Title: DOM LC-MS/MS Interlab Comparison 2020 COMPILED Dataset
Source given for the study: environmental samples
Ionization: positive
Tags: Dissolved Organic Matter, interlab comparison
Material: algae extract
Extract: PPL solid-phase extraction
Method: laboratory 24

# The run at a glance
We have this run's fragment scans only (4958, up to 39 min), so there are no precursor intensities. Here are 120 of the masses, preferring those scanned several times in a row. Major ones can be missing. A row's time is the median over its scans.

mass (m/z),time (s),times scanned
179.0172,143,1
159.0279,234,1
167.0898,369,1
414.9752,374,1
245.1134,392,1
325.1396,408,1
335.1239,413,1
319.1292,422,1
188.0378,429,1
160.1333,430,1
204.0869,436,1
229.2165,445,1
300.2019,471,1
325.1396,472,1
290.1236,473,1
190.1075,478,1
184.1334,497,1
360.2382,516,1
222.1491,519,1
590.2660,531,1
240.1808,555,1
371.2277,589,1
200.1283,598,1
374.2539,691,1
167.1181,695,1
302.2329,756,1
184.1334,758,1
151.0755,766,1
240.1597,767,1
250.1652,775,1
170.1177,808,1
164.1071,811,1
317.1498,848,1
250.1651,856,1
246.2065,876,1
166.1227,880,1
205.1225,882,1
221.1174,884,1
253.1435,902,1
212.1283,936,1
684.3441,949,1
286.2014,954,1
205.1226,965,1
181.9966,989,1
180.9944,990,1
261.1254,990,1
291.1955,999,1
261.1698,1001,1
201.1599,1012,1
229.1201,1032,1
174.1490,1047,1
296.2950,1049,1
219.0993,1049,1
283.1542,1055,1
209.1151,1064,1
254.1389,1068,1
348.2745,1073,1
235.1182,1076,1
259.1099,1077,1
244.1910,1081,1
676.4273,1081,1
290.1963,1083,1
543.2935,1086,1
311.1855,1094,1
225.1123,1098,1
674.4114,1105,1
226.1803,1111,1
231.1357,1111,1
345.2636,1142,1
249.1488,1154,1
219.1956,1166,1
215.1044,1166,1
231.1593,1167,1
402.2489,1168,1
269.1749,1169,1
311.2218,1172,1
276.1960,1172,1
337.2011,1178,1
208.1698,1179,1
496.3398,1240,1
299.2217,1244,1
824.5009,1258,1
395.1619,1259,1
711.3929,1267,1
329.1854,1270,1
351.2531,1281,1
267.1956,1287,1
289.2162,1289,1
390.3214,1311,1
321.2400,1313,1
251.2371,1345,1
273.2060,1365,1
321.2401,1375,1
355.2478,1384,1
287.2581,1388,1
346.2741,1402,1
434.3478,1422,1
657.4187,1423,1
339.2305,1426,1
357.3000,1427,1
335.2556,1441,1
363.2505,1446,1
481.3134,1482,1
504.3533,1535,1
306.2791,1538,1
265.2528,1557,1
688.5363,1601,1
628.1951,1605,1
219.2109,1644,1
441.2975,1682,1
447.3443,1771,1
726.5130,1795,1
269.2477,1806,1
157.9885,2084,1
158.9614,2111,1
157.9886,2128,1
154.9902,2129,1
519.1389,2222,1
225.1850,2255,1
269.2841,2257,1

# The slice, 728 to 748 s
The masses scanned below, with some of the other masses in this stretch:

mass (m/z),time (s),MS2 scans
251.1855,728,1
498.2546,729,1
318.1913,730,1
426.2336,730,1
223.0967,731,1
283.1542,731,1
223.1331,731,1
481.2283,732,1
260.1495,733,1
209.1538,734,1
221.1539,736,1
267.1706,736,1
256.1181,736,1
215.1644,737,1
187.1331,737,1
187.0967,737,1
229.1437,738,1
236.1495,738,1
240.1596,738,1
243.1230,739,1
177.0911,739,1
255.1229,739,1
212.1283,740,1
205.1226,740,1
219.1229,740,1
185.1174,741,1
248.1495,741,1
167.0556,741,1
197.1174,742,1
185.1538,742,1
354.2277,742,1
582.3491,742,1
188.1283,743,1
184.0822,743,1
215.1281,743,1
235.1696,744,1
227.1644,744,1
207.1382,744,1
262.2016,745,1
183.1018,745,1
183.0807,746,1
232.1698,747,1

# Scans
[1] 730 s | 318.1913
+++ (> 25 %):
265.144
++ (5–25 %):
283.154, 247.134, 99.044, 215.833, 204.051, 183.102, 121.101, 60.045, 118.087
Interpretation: C15H28NO6+; most likely C15H24O6 as [M+NH4]+. No structure assigned.
Assigned peaks: 99.044 = C5H7O2+; 183.102 = C10H15O3+ loss of C5H13NO3; 204.051 = C7H10NO6+ loss of C8H18; 247.134 = C15H19O3+; 265.144 = C15H21O4+ loss of 2 H2O + NH3; 283.154 = C15H23O5+ loss of H2O + NH3

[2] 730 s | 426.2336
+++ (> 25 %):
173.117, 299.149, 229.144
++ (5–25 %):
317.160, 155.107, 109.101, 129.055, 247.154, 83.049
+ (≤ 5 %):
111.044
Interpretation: C18H36NO10+; most likely C18H32O10 as [M+NH4]+. No structure assigned.
Assigned peaks: 83.049 = C5H7O+; 109.101 = C8H13+; 111.044 = C6H7O2+; 129.055 = C6H9O3+; 155.107 = C9H15O2+; 173.117 = C9H17O3+; 229.144 = C12H21O4+ loss of C6H15NO6; 247.154 = C12H23O5+ loss of C6H13NO5; 299.149 = C15H23O6+; 317.160 = C15H25O7+

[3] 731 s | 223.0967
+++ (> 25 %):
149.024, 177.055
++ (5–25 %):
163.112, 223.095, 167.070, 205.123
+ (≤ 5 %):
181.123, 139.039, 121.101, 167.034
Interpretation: The ion is C12H15O4+.
Assigned peaks: 149.024 = C8H5O3+ loss of C4H10O; 167.070 = C9H11O3+ loss of C3H4O; 177.055 = C10H9O3+ loss of C2H6O; 223.095 = C12H15O4+ (precursor)

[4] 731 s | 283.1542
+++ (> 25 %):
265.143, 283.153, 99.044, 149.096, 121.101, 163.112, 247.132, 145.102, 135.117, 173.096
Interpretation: Formula only (level 4): ion C15H23O5+; adduct uncertain.
Assigned peaks: 99.044 = C5H7O2+ loss of C10H16O3; 135.117 = C10H15+ loss of C5H8O5; 145.102 = C11H13+ loss of C4H10O5; 149.096 = C10H13O+ loss of C5H10O4; 163.112 = C11H15O+ loss of C4H8O4; 173.096 = C12H13O+; 265.143 = C15H21O4+ loss of H2O; 283.153 = C15H23O5+ (precursor)

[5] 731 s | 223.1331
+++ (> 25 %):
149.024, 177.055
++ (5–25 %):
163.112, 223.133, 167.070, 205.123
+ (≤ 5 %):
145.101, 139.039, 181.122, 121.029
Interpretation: C13H19O3+; most likely C13H18O3 as [M+H]+. No structure assigned. Some main peaks are unassigned, so the spectrum may be mixed.

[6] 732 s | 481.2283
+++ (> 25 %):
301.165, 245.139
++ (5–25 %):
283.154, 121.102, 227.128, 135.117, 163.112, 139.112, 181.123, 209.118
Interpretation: C21H37O12+; most likely C21H36O12 as [M+H]+. No structure assigned.
Assigned peaks: 135.117 = C10H15+; 139.112 = C9H15O+; 163.112 = C11H15O+; 181.123 = C11H17O2+; 209.118 = C12H17O3+; 227.128 = C12H19O4+; 245.139 = C12H21O5+; 283.154 = C15H23O5+ loss of C6H14O7; 301.165 = C15H25O6+ loss of C6H12O6

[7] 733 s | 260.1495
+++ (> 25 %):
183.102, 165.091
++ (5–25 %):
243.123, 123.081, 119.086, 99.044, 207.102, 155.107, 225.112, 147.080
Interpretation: The ion is C12H22NO5+.
Assigned peaks: 99.044 = C5H7O2+ loss of C7H15NO3; 119.086 = C9H11+; 123.081 = C8H11O+ loss of C4H11NO4; 147.080 = C10H11O+; 155.107 = C9H15O2+ loss of C3H7NO3; 165.091 = C10H13O2+; 183.102 = C10H15O3+ loss of C2H7NO2; 207.102 = C12H15O3+ loss of 2 H2O + NH3; 225.112 = C12H17O4+ loss of H2O + NH3; 243.123 = C12H19O5+ loss of NH3

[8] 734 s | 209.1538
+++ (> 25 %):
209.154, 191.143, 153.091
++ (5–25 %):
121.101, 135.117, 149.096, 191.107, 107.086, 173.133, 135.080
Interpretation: The ion is C13H21O2+.
Assigned peaks: 107.086 = C8H11+ loss of C5H10O2; 135.080 = C9H11O+ loss of C4H10O; 135.117 = C10H15+ loss of C3H6O2; 149.096 = C10H13O+ loss of C3H8O; 153.091 = C9H13O2+ loss of C4H8; 173.133 = C13H17+ loss of 2 H2O; 191.143 = C13H19O+ loss of H2O; 209.154 = C13H21O2+ (precursor)

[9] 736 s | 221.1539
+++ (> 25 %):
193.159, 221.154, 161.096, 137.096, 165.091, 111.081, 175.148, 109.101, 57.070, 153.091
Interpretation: The ion is C14H21O2+.
Assigned peaks: 57.070 = C4H9+ loss of C10H12O2; 109.101 = C8H13+ loss of C6H8O2; 111.081 = C7H11O+ loss of C7H10O; 137.096 = C9H13O+ loss of C5H8O; 153.091 = C9H13O2+ loss of C5H8; 161.096 = C11H13O+ loss of C3H8O; 165.091 = C10H13O2+ loss of C4H8; 175.148 = C13H19+ loss of CH2O2; 193.159 = C13H21O+ loss of CO; 221.154 = C14H21O2+ (precursor)

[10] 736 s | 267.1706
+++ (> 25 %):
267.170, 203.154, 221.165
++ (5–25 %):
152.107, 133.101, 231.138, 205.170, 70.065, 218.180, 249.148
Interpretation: The ion is C14H23N2O3+.
Assigned peaks: 70.065 = C4H8N+ loss of C10H15NO3; 133.101 = C10H13+ loss of C4H10N2O3; 152.107 = C9H14NO+ loss of C5H9NO2; 203.154 = C13H19N2+ loss of CH2O2 + H2O; 205.170 = C13H21N2+ loss of CH2O3; 221.165 = C13H21N2O+ loss of CH2O2; 267.170 = C14H23N2O3+ (precursor)

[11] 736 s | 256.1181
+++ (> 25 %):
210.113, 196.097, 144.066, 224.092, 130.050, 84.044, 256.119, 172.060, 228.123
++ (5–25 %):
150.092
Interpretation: The ion is C12H18NO5+.
Assigned peaks: 84.044 = C4H6NO+ loss of C8H12O4; 130.050 = C5H8NO3+ loss of C7H10O2; 144.066 = C6H10NO3+ loss of C6H8O2; 150.092 = C9H12NO+ loss of C3H6O4; 172.060 = C7H10NO4+ loss of C5H8O; 196.097 = C10H14NO3+ loss of C2H4O2; 210.113 = C11H16NO3+ loss of CH2O2; 224.092 = C11H14NO4+ loss of CH4O; 228.123 = C11H18NO4+ loss of CO; 256.119 = C12H18NO5+ (precursor)

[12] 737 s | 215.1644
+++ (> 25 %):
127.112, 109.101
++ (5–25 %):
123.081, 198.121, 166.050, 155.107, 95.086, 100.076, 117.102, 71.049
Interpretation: C12H23O3+; most likely C12H22O3 as [M+H]+. No structure assigned.
Assigned peaks: 71.049 = C4H7O+ loss of C8H16O2; 95.086 = C7H11+ loss of C5H12O3; 109.101 = C8H13+ loss of C4H10O3; 127.112 = C8H15O+ loss of C4H8O2; 155.107 = C9H15O2+ loss of C3H8O

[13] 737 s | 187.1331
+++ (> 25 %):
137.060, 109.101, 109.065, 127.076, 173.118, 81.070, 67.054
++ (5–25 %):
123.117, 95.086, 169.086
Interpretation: C10H19O3+; most likely C10H18O3 as [M+H]+. No structure assigned.
Assigned peaks: 67.054 = C5H7+ loss of C5H12O3; 81.070 = C6H9+ loss of C4H10O3; 95.086 = C7H11+ loss of C3H8O3; 109.065 = C7H9O+; 109.101 = C8H13+ loss of C2H6O3; 123.117 = C9H15+ loss of CH2O2 + H2O; 127.076 = C7H11O2+ loss of C3H8O; 173.118 = C9H17O3+ loss of CH2

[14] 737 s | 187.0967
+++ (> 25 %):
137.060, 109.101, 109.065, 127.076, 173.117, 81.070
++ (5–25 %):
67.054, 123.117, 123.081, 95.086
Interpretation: C9H15O4+; most likely C9H14O4 as [M+H]+. No structure assigned.
Assigned peaks: 67.054 = C5H7+ loss of C4H8O4; 81.070 = C6H9+ loss of C3H6O4; 95.086 = C7H11+ loss of C2H4O4; 109.065 = C7H9O+ loss of C2H6O3; 109.101 = C8H13+ loss of CH2O4; 123.081 = C8H11O+ loss of CH2O2 + H2O; 127.076 = C7H11O2+ loss of C2H4O2; 137.060 = C8H9O2+

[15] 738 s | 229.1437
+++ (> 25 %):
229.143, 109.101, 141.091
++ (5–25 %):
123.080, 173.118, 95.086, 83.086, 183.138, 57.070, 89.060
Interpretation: C12H21O4+; most likely C12H20O4 as [M+H]+. No structure assigned.
Assigned peaks: 57.070 = C4H9+ loss of C8H12O4; 83.086 = C6H11+ loss of C6H10O4; 89.060 = C4H9O2+ loss of C8H12O2; 95.086 = C7H11+ loss of C5H10O4; 109.101 = C8H13+ loss of C4H8O4; 123.080 = C8H11O+ loss of C4H10O3; 141.091 = C8H13O2+ loss of C4H8O2; 173.118 = C9H17O3+ loss of C3H4O; 183.138 = C11H19O2+ loss of CH2O2; 229.143 = C12H21O4+ (precursor)

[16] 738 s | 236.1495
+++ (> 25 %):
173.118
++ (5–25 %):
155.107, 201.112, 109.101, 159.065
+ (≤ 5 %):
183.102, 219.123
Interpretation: The ion is C10H22NO5+.
Assigned peaks: 109.101 = C8H13+; 155.107 = C9H15O2+; 159.065 = C7H11O4+; 173.118 = C9H17O3+ loss of CH5NO2; 201.112 = C10H17O4+ loss of H2O + NH3

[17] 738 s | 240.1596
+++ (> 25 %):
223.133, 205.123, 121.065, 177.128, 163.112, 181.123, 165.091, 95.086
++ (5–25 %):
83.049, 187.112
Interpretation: The ion is C13H22NO3+.
Assigned peaks: 83.049 = C5H7O+ loss of C8H15NO2; 95.086 = C7H11+ loss of C6H11NO3; 121.065 = C8H9O+ loss of C5H13NO2; 163.112 = C11H15O+ loss of C2H7NO2; 165.091 = C10H13O2+ loss of C3H9NO; 177.128 = C12H17O+ loss of CH5NO2; 181.123 = C11H17O2+ loss of C2H5NO; 187.112 = C13H15O+ loss of 2 H2O + NH3; 205.123 = C13H17O2+ loss of H2O + NH3; 223.133 = C13H19O3+ loss of NH3

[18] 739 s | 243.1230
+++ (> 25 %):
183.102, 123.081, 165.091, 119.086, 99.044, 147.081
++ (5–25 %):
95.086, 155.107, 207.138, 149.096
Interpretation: C12H19O5+; most likely C12H18O5 as [M+H]+. No structure assigned.
Assigned peaks: 95.086 = C7H11+ loss of C5H8O5; 99.044 = C5H7O2+ loss of C7H12O3; 119.086 = C9H11+ loss of C3H8O5; 123.081 = C8H11O+ loss of C4H8O4; 147.081 = C10H11O+; 149.096 = C10H13O+ loss of C2H6O4; 155.107 = C9H15O2+ loss of C3H4O3; 165.091 = C10H13O2+ loss of C2H6O3; 183.102 = C10H15O3+ loss of C2H4O2

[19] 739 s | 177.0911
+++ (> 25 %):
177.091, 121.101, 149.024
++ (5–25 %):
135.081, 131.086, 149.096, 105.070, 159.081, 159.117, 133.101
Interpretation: The ion is C11H13O2+.
Assigned peaks: 105.070 = C8H9+ loss of C3H4O2; 131.086 = C10H11+ loss of CH2O2; 133.101 = C10H13+ loss of CO2; 135.081 = C9H11O+ loss of C2H2O; 149.096 = C10H13O+ loss of CO; 159.081 = C11H11O+ loss of H2O; 177.091 = C11H13O2+ (precursor)

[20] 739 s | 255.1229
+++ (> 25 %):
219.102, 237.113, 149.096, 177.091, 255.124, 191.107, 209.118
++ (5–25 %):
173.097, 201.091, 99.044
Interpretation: C13H19O5+; most likely C13H18O5 as [M+H]+. No structure assigned.
Assigned peaks: 99.044 = C5H7O2+ loss of C8H12O3; 149.096 = C10H13O+ loss of C3H6O4; 173.097 = C12H13O+; 177.091 = C11H13O2+ loss of C2H6O3; 191.107 = C12H15O2+ loss of CH2O2 + H2O; 201.091 = C13H13O2+ loss of 3 H2O; 209.118 = C12H17O3+ loss of CH2O2; 219.102 = C13H15O3+ loss of 2 H2O; 237.113 = C13H17O4+ loss of H2O; 255.124 = C13H19O5+ (precursor)

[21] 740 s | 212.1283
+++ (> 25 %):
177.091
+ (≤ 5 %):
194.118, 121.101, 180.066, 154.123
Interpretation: C11H18NO3+; most likely C11H14O3 as [M+NH4]+. No structure assigned.
Assigned peaks: 177.091 = C11H13O2+ loss of H2O + NH3

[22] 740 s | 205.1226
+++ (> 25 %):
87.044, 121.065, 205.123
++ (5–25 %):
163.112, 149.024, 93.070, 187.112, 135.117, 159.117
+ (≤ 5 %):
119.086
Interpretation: The ion is C13H17O2+.
Assigned peaks: 87.044 = C4H7O2+ loss of C9H10; 93.070 = C7H9+ loss of C6H8O2; 119.086 = C9H11+ loss of C4H6O2; 121.065 = C8H9O+ loss of C5H8O; 135.117 = C10H15+ loss of C3H2O2; 159.117 = C12H15+ loss of CH2O2; 163.112 = C11H15O+ loss of C2H2O; 187.112 = C13H15O+ loss of H2O; 205.123 = C13H17O2+ (precursor)

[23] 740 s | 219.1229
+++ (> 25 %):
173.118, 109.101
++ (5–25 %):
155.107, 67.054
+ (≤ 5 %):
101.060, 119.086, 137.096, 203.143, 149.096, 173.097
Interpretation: C10H19O5+; most likely C10H18O5 as [M+H]+. No structure assigned.
Assigned peaks: 67.054 = C5H7+ loss of C5H12O5; 101.060 = C5H9O2+ loss of C5H10O3; 109.101 = C8H13+ loss of C2H6O5; 119.086 = C9H11+; 155.107 = C9H15O2+ loss of CH2O2 + H2O; 173.118 = C9H17O3+ loss of CH2O2
Structure candidates for C10H18O5 [M+H]+, most likely first: 2-Hydroxydecanedioic acid, O=C(O)CCCCCCCC(O)C(=O)O, p=0.44; not listed, p=0.56

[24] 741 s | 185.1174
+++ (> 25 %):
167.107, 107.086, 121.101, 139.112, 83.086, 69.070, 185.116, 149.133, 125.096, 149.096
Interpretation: C10H17O3+; most likely C10H16O3 as [M+H]+. No structure assigned.
Assigned peaks: 69.070 = C5H9+ loss of C5H8O3; 83.086 = C6H11+ loss of C4H6O3; 107.086 = C8H11+ loss of C2H6O3; 125.096 = C8H13O+ loss of C2H4O2; 139.112 = C9H15O+ loss of CH2O2; 149.096 = C10H13O+ loss of 2 H2O; 167.107 = C10H15O2+ loss of H2O; 185.116 = C10H17O3+ (precursor)

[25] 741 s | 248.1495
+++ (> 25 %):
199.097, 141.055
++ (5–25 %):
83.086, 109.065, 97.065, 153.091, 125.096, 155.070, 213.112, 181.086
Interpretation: C11H22NO5+; most likely C11H18O5 as [M+NH4]+. No structure assigned.
Assigned peaks: 83.086 = C6H11+ loss of C5H11NO5; 97.065 = C6H9O+ loss of C5H13NO4; 109.065 = C7H9O+; 125.096 = C8H13O+ loss of C3H9NO4; 153.091 = C9H13O2+; 155.070 = C8H11O3+; 181.086 = C10H13O3+; 199.097 = C10H15O4+; 213.112 = C11H17O4+ loss of H2O + NH3

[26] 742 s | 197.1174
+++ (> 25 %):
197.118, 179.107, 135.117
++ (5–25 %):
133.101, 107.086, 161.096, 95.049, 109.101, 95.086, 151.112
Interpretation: Level 2: Loliolide | C11H16O3 | [M+H]+ | CC1(C)CC(O)CC2(C)OC(=O)C=C12. Class: Organoheterocyclic compounds > Benzofurans.
Assigned peaks: 95.049 = C6H7O+ loss of C5H10O2; 95.086 = C7H11+ loss of C4H6O3; 107.086 = C8H11+ loss of C3H6O3; 109.101 = C8H13+ loss of C3H4O3; 133.101 = C10H13+ loss of CH2O2 + H2O; 135.117 = C10H15+ loss of CH2O3; 151.112 = C10H15O+ loss of CH2O2; 161.096 = C11H13O+ loss of 2 H2O; 179.107 = C11H15O2+ loss of H2O; 197.118 = C11H17O3+ (precursor)

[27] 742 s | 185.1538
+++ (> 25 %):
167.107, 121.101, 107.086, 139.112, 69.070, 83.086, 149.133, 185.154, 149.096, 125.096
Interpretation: The ion is C11H21O2+.
Assigned peaks: 69.070 = C5H9+ loss of C6H12O2; 83.086 = C6H11+ loss of C5H10O2; 107.086 = C8H11+; 125.096 = C8H13O+ loss of C3H8O; 139.112 = C9H15O+ loss of C2H6O; 149.133 = C11H17+ loss of 2 H2O; 185.154 = C11H21O2+ (precursor)

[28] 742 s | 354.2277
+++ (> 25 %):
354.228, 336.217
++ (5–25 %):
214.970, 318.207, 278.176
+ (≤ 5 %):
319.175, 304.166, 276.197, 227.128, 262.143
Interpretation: C19H32NO5+; most likely C19H31NO5 as [M+H]+. No structure assigned.
Assigned peaks: 227.128 = C12H19O4+ loss of C7H13NO; 276.197 = C17H26NO2+ loss of C2H6O3; 278.176 = C16H24NO3+ loss of C3H8O2; 318.207 = C19H28NO3+ loss of 2 H2O; 336.217 = C19H30NO4+ loss of H2O; 354.228 = C19H32NO5+ (precursor)

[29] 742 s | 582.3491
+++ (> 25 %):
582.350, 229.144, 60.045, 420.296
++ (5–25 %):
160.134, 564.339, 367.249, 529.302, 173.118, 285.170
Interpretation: Neutral losses: H2O to 564.339, C6H10O5 to 420.296. Low-mass fragments fit 160.134 C8H18NO2+, 60.045 C2H6NO+.

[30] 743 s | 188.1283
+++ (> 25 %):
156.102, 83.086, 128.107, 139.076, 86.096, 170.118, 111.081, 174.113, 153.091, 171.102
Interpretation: The ion is C9H18NO3+.
Assigned peaks: 83.086 = C6H11+ loss of C3H7NO3; 86.096 = C5H12N+ loss of C4H6O3; 111.081 = C7H11O+ loss of C2H7NO2; 128.107 = C7H14NO+ loss of C2H4O2; 139.076 = C8H11O2+; 153.091 = C9H13O2+ loss of H2O + NH3; 156.102 = C8H14NO2+ loss of CH4O; 170.118 = C9H16NO2+ loss of H2O; 171.102 = C9H15O3+ loss of NH3; 174.113 = C8H16NO3+ loss of CH2

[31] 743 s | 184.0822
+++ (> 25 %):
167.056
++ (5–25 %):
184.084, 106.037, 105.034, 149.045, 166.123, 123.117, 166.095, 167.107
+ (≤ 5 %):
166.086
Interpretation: Likely siloxane background ion.

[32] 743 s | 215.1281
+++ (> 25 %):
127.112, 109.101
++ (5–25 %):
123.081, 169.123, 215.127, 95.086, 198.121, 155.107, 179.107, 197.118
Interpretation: C11H19O4+; most likely C11H18O4 as [M+H]+. No structure assigned.
Assigned peaks: 95.086 = C7H11+ loss of C4H8O4; 109.101 = C8H13+ loss of C3H6O4; 123.081 = C8H11O+ loss of C3H8O3; 127.112 = C8H15O+ loss of C3H4O3; 155.107 = C9H15O2+ loss of C2H4O2; 169.123 = C10H17O2+ loss of CH2O2; 179.107 = C11H15O2+ loss of 2 H2O; 197.118 = C11H17O3+ loss of H2O; 215.127 = C11H19O4+ (precursor)

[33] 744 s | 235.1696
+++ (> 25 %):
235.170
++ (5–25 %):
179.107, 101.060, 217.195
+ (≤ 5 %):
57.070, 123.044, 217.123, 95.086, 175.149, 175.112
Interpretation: C15H23O2+; most likely C15H22O2 as [M+H]+. No structure assigned.
Assigned peaks: 57.070 = C4H9+ loss of C11H14O2; 95.086 = C7H11+ loss of C8H12O2; 101.060 = C5H9O2+ loss of C10H14; 123.044 = C7H7O2+ loss of C8H16; 175.112 = C12H15O+ loss of C3H8O; 175.149 = C13H19+ loss of C2H4O2; 179.107 = C11H15O2+ loss of C4H8; 235.170 = C15H23O2+ (precursor)

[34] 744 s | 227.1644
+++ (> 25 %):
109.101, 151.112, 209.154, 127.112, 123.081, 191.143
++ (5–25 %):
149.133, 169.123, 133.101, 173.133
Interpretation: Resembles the [M+H]+ spectrum of 7-methylidene-10-oxo-4-propan-2-ylundec-5-enoic acid (C=C(C=CC(CCC(=O)O)C(C)C)CCC(C)=O, m/z 253.1798); the precursor differs by -C2H2. Formula C13H22O3, [M+H]+. Treat the relationship as a lead only.
Assigned peaks: 109.101 = C8H13+ loss of C5H10O3; 123.081 = C8H11O+ loss of C5H12O2; 127.112 = C8H15O+ loss of C5H8O2; 133.101 = C10H13+; 149.133 = C11H17+ loss of C2H6O3; 151.112 = C10H15O+ loss of C3H8O2; 169.123 = C10H17O2+ loss of C3H6O; 173.133 = C13H17+ loss of 3 H2O; 191.143 = C13H19O+ loss of 2 H2O; 209.154 = C13H21O2+ loss of H2O

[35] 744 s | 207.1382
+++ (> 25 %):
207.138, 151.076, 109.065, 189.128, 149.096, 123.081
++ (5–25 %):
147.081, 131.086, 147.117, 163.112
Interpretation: The ion is C13H19O2+.
Assigned peaks: 109.065 = C7H9O+ loss of C6H10O; 123.081 = C8H11O+ loss of C5H8O; 131.086 = C10H11+ loss of C3H8O2; 147.081 = C10H11O+ loss of C3H8O; 147.117 = C11H15+ loss of C2H4O2; 149.096 = C10H13O+ loss of C3H6O; 151.076 = C9H11O2+ loss of C4H8; 163.112 = C11H15O+ loss of C2H4O; 189.128 = C13H17O+ loss of H2O; 207.138 = C13H19O2+ (precursor)

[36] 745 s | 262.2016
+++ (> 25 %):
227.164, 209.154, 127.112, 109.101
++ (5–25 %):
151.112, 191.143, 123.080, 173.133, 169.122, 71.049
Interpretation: C13H28NO4+; most likely C13H24O4 as [M+NH4]+. No structure assigned.
Assigned peaks: 71.049 = C4H7O+ loss of C9H21NO3; 109.101 = C8H13+; 123.080 = C8H11O+; 127.112 = C8H15O+ loss of C5H13NO3; 151.112 = C10H15O+; 169.122 = C10H17O2+; 173.133 = C13H17+; 191.143 = C13H19O+; 209.154 = C13H21O2+ loss of 2 H2O + NH3; 227.164 = C13H23O3+ loss of H2O + NH3
Structure candidates for C13H24O4 [M+NH4]+, most likely first: CC(=O)CCC(O)C1(C)CCC(C(C)(C)O)O1, p=0.11; not listed, p=0.89

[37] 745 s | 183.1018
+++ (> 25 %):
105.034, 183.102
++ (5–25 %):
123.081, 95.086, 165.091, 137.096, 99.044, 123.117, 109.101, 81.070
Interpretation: C10H15O3+; most likely C10H14O3 as [M+H]+. No structure assigned.
Assigned peaks: 81.070 = C6H9+ loss of C4H6O3; 95.086 = C7H11+ loss of C3H4O3; 99.044 = C5H7O2+ loss of C5H8O; 105.034 = C7H5O+; 109.101 = C8H13+ loss of C2H2O3; 123.081 = C8H11O+ loss of C2H4O2; 137.096 = C9H13O+ loss of CH2O2; 165.091 = C10H13O2+ loss of H2O; 183.102 = C10H15O3+ (precursor)

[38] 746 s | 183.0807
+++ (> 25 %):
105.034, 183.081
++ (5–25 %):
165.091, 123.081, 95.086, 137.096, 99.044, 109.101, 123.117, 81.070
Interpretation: Tentatively Benzophenone, O=C(c1ccccc1)c1ccccc1 or a related isomer (C13H10O, [M+H]+).

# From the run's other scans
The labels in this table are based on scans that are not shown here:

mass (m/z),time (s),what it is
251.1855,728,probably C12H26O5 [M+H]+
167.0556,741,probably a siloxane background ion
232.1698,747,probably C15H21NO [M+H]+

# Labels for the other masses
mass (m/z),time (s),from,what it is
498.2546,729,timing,probably [M+NH4]+ of the molecule that gives 481.2283 (C21H36O12)
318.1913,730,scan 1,probably C15H24O6 [M+NH4]+
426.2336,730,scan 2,probably C18H32O10 [M+NH4]+
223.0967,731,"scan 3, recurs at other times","C12H15O4+ (perhaps background, or a peak's tail)"
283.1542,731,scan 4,C15H23O5+
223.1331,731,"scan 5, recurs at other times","probably C13H18O3 [M+H]+ (the spectrum may be mixed) (perhaps background, or a peak's tail)"
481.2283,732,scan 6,probably C21H36O12 [M+H]+
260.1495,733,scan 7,C12H22NO5+
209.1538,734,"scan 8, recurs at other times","C13H21O2+ (perhaps background, or a peak's tail)"
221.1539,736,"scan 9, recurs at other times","C14H21O2+ (perhaps background, or a peak's tail)"
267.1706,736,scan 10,C14H23N2O3+
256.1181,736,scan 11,C12H18NO5+
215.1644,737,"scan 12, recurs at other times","probably C12H22O3 [M+H]+ (perhaps background, or a peak's tail)"
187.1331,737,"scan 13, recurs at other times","probably C10H18O3 [M+H]+ (perhaps background, or a peak's tail)"
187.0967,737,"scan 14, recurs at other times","probably C9H14O4 [M+H]+ (perhaps background, or a peak's tail)"
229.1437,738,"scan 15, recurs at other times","probably C12H20O4 [M+H]+ (perhaps background, or a peak's tail)"
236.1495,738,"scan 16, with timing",probably [M+NH4]+ of the molecule that gives 219.1229 (C10H18O5)
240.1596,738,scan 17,C13H22NO3+
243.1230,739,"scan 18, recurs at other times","probably C12H18O5 [M+H]+ (perhaps background, or a peak's tail)"
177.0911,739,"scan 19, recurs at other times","C11H13O2+ (perhaps background, or a peak's tail)"
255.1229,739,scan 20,probably C13H18O5 [M+H]+
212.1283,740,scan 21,probably C11H14O3 [M+NH4]+
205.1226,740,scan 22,C13H17O2+
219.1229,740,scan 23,probably C10H18O5 [M+H]+
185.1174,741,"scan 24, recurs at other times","probably C10H16O3 [M+H]+ (perhaps background, or a peak's tail)"
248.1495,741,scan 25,probably C11H18O5 [M+NH4]+
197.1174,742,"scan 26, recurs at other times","putatively Loliolide, C11H16O3 [M+H]+ (perhaps background, or a peak's tail)"
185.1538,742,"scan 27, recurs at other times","C11H21O2+ (perhaps background, or a peak's tail)"
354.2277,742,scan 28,probably C19H31NO5 [M+H]+
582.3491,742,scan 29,unknown
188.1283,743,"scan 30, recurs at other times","C9H18NO3+ (perhaps background, or a peak's tail)"
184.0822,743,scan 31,probably a siloxane background ion
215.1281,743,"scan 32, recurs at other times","probably C11H18O4 [M+H]+ (perhaps background, or a peak's tail)"
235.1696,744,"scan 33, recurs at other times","probably C15H22O2 [M+H]+ (perhaps background, or a peak's tail)"
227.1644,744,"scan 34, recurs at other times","probably C13H22O3 [M+H]+ (perhaps background, or a peak's tail)"
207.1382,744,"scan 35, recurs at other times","C13H19O2+ (perhaps background, or a peak's tail)"
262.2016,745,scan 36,probably C13H24O4 [M+NH4]+
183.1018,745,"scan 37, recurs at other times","probably C10H14O3 [M+H]+ (perhaps background, or a peak's tail)"
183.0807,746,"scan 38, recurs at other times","tentatively Benzophenone or an isomer, C13H10O [M+H]+, usually a lab contaminant (perhaps background, or a peak's tail)"

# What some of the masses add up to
- At 732 s, 2 masses probably come from one molecule, C21H36O12: 481.2283 [M+H]+ and 498.2546 [M+NH4]+.
- At 740 s, 2 masses probably come from one molecule, C10H18O5: 219.1229 [M+H]+ and 236.1495 [M+NH4]+.